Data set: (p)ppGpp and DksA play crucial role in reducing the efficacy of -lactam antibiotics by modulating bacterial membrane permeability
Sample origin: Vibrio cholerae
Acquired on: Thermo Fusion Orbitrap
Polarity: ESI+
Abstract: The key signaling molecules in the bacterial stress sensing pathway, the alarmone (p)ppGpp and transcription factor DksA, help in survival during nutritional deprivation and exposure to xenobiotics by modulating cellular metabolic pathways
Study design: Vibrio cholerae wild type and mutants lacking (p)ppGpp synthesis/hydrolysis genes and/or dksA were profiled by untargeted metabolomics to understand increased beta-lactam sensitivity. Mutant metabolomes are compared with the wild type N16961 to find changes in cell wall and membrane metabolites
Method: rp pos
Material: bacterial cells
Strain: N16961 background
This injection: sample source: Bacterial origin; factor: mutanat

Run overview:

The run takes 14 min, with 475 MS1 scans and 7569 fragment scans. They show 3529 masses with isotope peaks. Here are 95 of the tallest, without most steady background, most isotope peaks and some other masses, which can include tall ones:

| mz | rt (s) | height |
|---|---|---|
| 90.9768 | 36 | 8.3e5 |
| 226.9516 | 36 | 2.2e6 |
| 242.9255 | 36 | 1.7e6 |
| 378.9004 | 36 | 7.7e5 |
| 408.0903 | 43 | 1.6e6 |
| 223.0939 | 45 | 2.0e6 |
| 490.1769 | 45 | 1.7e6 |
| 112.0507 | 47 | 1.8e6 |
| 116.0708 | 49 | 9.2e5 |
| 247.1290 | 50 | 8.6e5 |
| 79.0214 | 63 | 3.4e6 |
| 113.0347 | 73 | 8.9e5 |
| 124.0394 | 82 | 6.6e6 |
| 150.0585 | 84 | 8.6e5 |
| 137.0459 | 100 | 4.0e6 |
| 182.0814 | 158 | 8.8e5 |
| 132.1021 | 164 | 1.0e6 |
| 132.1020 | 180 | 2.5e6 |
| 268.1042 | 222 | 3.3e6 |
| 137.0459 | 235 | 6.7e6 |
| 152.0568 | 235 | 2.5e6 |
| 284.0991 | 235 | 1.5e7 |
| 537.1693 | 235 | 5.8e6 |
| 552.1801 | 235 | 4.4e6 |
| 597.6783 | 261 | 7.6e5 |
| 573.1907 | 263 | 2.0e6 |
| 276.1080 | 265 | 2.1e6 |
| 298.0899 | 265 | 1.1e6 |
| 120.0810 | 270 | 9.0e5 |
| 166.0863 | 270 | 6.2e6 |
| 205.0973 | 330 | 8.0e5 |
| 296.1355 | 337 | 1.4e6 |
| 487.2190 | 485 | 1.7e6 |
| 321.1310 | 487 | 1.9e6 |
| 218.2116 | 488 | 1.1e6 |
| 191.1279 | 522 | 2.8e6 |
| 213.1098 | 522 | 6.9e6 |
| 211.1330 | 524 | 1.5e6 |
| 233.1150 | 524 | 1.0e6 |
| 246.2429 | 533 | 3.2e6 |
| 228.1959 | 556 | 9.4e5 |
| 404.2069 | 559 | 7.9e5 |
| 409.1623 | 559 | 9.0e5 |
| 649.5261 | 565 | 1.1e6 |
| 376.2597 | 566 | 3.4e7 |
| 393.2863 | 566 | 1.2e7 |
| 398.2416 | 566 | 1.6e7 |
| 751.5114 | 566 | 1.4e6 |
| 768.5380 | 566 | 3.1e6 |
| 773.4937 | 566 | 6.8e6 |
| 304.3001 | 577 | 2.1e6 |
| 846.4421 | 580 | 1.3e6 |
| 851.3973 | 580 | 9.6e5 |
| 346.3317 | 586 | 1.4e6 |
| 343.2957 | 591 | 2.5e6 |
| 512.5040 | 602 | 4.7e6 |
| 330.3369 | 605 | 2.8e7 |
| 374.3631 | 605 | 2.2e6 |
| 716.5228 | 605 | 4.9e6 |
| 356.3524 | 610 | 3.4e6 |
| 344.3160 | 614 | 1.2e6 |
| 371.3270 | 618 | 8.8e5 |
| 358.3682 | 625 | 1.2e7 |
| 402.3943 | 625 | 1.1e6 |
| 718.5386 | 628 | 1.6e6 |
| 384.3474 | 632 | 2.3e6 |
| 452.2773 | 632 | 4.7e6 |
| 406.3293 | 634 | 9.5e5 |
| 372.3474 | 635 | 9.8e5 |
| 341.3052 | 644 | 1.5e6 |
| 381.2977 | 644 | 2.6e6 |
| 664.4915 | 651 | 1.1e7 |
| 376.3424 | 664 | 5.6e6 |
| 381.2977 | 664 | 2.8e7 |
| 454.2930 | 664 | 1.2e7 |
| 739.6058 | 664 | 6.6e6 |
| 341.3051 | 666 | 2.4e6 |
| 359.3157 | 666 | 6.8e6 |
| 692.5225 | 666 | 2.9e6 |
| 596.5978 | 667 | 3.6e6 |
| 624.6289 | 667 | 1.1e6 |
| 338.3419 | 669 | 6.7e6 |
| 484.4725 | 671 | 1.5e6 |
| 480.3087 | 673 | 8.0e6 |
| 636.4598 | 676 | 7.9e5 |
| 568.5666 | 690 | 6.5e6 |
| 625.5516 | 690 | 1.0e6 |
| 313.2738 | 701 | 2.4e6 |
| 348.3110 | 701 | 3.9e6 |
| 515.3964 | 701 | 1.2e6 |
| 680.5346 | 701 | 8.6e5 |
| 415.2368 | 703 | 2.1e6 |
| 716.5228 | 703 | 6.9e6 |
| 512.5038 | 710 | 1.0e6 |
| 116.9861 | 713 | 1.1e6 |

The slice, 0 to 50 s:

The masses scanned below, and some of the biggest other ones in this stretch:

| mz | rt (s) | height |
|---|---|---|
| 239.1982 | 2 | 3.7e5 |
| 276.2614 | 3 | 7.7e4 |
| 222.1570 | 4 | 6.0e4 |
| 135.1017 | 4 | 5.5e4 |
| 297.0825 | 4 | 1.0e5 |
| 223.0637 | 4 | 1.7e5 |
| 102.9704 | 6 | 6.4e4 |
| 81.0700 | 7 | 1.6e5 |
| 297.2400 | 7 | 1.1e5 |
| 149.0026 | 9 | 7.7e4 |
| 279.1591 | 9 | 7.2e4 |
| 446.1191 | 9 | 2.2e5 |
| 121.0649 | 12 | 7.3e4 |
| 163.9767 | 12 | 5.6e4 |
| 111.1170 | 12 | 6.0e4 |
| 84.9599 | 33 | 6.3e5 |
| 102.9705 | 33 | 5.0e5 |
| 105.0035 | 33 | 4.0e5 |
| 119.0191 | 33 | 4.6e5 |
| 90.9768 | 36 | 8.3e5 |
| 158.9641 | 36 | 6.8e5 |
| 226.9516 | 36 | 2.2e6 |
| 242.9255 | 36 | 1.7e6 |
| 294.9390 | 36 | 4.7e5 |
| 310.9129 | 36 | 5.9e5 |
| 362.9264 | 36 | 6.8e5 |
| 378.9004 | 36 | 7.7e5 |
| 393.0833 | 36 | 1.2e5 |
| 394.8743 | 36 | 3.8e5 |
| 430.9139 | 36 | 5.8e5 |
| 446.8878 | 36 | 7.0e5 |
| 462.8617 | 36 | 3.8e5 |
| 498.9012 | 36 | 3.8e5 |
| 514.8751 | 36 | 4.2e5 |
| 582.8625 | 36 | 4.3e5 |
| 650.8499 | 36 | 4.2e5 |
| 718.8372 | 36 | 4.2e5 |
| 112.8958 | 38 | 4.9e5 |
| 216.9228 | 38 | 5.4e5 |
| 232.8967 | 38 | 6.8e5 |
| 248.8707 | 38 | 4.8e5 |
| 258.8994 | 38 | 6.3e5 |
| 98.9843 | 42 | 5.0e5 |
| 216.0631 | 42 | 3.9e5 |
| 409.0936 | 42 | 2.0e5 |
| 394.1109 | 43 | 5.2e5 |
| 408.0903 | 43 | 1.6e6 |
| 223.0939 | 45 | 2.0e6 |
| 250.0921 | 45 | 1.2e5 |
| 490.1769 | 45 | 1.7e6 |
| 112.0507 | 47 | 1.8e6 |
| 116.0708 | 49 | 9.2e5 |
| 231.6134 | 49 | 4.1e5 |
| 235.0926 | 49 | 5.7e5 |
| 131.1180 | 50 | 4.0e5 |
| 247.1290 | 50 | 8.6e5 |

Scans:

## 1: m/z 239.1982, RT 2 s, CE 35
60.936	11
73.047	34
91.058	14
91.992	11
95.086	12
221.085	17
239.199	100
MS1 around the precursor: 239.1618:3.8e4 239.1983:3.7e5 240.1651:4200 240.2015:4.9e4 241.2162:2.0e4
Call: Reads as siloxane background ion. Estimated probability 0.95.

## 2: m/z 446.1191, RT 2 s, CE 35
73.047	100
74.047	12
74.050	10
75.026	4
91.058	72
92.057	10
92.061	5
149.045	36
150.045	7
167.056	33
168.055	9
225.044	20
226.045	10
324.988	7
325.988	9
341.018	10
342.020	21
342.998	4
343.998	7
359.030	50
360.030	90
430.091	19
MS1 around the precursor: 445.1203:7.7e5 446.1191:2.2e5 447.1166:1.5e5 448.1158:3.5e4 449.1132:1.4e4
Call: Reads as siloxane background ion. Estimated probability 0.95.

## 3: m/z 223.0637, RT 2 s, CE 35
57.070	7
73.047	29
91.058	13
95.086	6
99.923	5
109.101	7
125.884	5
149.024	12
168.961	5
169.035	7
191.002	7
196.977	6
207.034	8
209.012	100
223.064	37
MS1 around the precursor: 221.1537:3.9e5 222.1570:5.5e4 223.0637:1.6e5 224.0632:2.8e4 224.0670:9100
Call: Reads as metal adduct ion. Estimated probability 0.55.

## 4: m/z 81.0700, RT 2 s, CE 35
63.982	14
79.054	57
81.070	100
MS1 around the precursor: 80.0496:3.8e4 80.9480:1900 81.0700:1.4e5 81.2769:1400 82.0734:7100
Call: The ion is C6H9+. This scan alone may not settle the call.

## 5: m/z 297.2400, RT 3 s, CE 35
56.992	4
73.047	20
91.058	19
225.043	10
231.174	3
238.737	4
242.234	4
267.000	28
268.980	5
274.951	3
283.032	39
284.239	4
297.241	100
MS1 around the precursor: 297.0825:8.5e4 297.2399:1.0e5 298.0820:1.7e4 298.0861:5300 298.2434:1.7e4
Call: The ion is C16H34NaO3+. Another ion of the same compound would help confirm this. Much of the strong signal is not assigned to this ion.

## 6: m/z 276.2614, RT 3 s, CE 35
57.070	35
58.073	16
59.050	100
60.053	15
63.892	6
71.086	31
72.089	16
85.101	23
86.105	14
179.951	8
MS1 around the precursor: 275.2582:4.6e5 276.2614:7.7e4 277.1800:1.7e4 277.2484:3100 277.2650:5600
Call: Likely formula C16H34O3 ([M+H]+, ion C16H35O3+). What was isolated is the M+1 isotope of that ion. Estimated probability 0.92.

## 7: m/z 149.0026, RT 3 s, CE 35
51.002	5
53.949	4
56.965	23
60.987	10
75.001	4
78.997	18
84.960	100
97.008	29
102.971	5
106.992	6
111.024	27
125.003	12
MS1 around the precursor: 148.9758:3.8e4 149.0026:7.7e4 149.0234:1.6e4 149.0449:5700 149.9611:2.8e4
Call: Likely calcium adduct ion: CaC5H5N2O+. Estimated probability 0.70. The spectrum may be mixed.

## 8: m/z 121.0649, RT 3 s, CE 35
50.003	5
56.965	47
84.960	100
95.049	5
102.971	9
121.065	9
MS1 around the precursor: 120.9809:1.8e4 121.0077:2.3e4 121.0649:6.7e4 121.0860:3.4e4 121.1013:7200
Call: Ion formula probably C8H9O+. The call may need more than this one scan. Much of the strong signal is not assigned to this ion. The spectrum may be mixed.

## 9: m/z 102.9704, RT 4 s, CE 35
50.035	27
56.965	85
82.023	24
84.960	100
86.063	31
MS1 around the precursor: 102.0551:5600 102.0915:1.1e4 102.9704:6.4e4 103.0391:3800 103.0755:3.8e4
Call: Precursor loses H2O to 84.960, CH2O2 to 56.965. No confident formula. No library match.

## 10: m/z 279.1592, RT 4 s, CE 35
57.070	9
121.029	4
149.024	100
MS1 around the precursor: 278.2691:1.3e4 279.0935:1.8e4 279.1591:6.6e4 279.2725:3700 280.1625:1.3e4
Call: Likely Dibutyl phthalate, CCCCOC(=O)c1ccccc1C(=O)OCCCC or a close isomer (C16H22O4, [M+H]+). Estimated probability 0.82.
Peaks:
149.024 = C8H5O3+
121.029 = C7H5O2+
57.070 = C4H9+

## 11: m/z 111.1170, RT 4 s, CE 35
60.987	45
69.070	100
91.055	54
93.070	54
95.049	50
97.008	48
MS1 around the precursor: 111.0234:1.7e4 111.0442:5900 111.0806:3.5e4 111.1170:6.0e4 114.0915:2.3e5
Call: The ion is C8H15+. Much of the strong signal is not assigned to this ion. The spectrum may be mixed.

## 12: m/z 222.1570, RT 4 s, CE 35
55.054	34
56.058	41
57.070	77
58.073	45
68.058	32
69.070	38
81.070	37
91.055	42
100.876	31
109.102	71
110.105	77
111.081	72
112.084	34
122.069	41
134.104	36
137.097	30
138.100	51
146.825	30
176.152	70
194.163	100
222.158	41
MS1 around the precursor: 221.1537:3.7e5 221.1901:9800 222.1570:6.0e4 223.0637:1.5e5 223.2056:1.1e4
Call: The ion is C14H21O2+. What was isolated is the M+1 isotope of that ion.

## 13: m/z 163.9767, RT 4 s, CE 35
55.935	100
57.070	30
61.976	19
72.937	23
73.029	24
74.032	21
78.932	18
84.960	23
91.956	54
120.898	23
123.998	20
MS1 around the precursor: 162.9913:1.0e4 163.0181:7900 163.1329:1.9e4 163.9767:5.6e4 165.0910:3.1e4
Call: Likely iron adduct ion: FeC3H8O4+. Estimated probability 0.85.

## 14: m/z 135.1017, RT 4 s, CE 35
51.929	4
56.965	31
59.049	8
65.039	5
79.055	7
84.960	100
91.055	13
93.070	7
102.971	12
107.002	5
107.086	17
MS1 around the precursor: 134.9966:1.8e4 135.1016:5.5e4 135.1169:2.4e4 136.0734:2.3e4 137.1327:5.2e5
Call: Ion formula probably C6H15O3+. Much of the strong signal is not assigned to this ion. The spectrum may be mixed.

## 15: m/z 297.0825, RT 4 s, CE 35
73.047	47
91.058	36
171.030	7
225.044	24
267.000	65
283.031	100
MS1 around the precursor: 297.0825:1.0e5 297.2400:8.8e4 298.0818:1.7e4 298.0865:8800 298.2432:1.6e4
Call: Likely iron adduct ion: FeC10H25O4S+. Estimated probability 0.68.

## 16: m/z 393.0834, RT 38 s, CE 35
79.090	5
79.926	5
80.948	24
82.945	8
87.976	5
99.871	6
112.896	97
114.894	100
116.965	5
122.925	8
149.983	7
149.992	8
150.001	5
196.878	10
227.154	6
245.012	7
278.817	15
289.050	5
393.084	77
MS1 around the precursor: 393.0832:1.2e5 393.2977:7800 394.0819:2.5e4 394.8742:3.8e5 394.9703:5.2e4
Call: Reads as inorganic or metal-containing ion. Estimated probability 0.65.

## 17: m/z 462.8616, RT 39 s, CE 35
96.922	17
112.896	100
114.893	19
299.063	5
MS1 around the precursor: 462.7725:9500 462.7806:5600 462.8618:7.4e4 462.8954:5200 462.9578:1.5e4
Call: Reads as inorganic or metal-containing ion. Estimated probability 0.80.

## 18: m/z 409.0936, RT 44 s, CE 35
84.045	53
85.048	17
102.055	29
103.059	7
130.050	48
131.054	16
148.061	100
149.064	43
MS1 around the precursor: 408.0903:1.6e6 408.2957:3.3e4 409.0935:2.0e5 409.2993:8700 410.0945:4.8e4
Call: Low-mass fragments fit 148.061 C5H10NO4+, 130.050 C5H8NO3+, 102.055 C4H8NO2+, 84.045 C4H6NO+. Possible markers: 84.045 (glutamate or glutamine fragment). No confident formula. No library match.

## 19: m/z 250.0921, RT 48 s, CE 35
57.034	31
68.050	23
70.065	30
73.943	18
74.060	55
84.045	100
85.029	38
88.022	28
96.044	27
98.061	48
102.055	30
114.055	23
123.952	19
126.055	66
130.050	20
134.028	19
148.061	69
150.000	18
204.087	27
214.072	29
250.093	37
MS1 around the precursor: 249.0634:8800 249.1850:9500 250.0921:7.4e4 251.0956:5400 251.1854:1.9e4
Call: [M+H]+ of C9H15NO7; best candidate, uncertain: CC(O)C(NC(CCC(=O)O)C(=O)O)C(=O)O. Estimated probability 0.62.
Peaks:
250.093 = precursor
214.072 = C9H12NO5+
204.087 = C8H14NO5+
148.061 = C5H10NO4+
130.050 = C5H8NO3+
126.055 = C6H8NO2+
114.055 = C5H8NO2+
102.055 = C4H8NO2+
98.061 = C5H8NO+
96.044 = C5H6NO+
85.029 = C4H5O2+
84.045 = C4H6NO+
74.060 = C3H8NO+
70.065 = C4H8N+
68.050 = C4H6N+
57.034 = C3H5O+
Ranked candidates for C9H15NO7 [M+H]+:
CC(O)C(NC(CCC(=O)O)C(=O)O)C(=O)O (0.62)
CC(N=CC1(O)OCC(O)C(O)C1O)C(=O)O (0.03)
none of these (0.35)

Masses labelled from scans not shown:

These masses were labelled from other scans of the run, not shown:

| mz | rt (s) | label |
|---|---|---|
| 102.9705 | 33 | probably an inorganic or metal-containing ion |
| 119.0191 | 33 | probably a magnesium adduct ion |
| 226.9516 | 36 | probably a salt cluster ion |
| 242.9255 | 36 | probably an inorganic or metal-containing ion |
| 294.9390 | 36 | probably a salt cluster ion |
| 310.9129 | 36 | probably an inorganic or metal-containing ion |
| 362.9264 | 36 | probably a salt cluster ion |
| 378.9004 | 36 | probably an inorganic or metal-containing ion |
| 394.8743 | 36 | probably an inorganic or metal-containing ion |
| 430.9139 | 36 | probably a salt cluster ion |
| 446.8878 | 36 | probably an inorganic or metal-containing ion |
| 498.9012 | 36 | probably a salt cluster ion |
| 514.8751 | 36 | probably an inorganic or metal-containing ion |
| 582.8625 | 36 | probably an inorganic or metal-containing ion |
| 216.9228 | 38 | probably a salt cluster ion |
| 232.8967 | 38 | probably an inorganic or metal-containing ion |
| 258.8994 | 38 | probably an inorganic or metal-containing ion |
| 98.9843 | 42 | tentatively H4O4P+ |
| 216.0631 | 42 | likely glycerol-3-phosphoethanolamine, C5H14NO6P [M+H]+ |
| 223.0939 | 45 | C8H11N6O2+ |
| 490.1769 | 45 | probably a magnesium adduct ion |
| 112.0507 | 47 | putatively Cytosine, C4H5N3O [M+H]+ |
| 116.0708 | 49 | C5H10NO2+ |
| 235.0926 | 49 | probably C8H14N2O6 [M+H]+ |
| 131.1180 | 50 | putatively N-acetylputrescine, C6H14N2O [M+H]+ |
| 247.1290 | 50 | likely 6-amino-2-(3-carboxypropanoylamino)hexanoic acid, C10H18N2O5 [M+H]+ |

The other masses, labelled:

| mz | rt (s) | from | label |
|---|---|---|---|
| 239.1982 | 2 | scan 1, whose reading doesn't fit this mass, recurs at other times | unknown (perhaps background, or a peak's tail) |
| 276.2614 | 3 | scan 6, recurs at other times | perhaps an isotope peak of C16H35O3+ (perhaps background, or a peak's tail) |
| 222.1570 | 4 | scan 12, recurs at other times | perhaps an isotope peak of C14H21O2+ (perhaps background, or a peak's tail) |
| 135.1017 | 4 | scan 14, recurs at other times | tentatively C6H15O3+ (the spectrum may be mixed) (perhaps background, or a peak's tail) |
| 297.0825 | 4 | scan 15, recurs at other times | probably an iron adduct ion (perhaps background, or a peak's tail) |
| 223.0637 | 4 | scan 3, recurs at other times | probably a metal adduct ion (perhaps background, or a peak's tail) |
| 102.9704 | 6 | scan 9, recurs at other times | unknown (perhaps background, or a peak's tail) |
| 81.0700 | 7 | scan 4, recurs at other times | probably C6H9+ (perhaps background, or a peak's tail) |
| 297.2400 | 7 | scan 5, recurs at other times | probably C16H34NaO3+ (the spectrum may be mixed) (perhaps background, or a peak's tail) |
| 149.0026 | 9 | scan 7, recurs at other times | probably a calcium adduct ion (perhaps background, or a peak's tail) |
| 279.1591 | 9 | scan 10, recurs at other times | likely Dibutyl phthalate or an isomer, C16H22O4 [M+H]+, usually a lab contaminant (perhaps background, or a peak's tail) |
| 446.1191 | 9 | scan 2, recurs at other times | probably a siloxane background ion (perhaps background, or a peak's tail) |
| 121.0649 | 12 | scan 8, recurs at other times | tentatively C8H9O+ (the spectrum may be mixed) (perhaps background, or a peak's tail) |
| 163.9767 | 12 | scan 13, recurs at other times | probably an iron adduct ion (perhaps background, or a peak's tail) |
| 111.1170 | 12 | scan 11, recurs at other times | probably C8H15+ (the spectrum may be mixed) (perhaps background, or a peak's tail) |
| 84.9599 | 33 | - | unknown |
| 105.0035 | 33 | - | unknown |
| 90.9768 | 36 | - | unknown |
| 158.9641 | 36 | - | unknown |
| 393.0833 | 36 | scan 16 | probably an inorganic or metal-containing ion |
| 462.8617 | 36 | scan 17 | probably an inorganic or metal-containing ion |
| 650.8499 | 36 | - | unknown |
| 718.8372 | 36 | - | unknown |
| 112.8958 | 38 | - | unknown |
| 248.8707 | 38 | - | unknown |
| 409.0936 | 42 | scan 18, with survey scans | probably an isotope peak of 408.0903 |
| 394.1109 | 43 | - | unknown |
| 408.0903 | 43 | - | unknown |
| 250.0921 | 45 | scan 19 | tentatively CC(O)C(NC(CCC(=O)O)C(=O)O)C(=O)O, C9H15NO7 [M+H]+ |
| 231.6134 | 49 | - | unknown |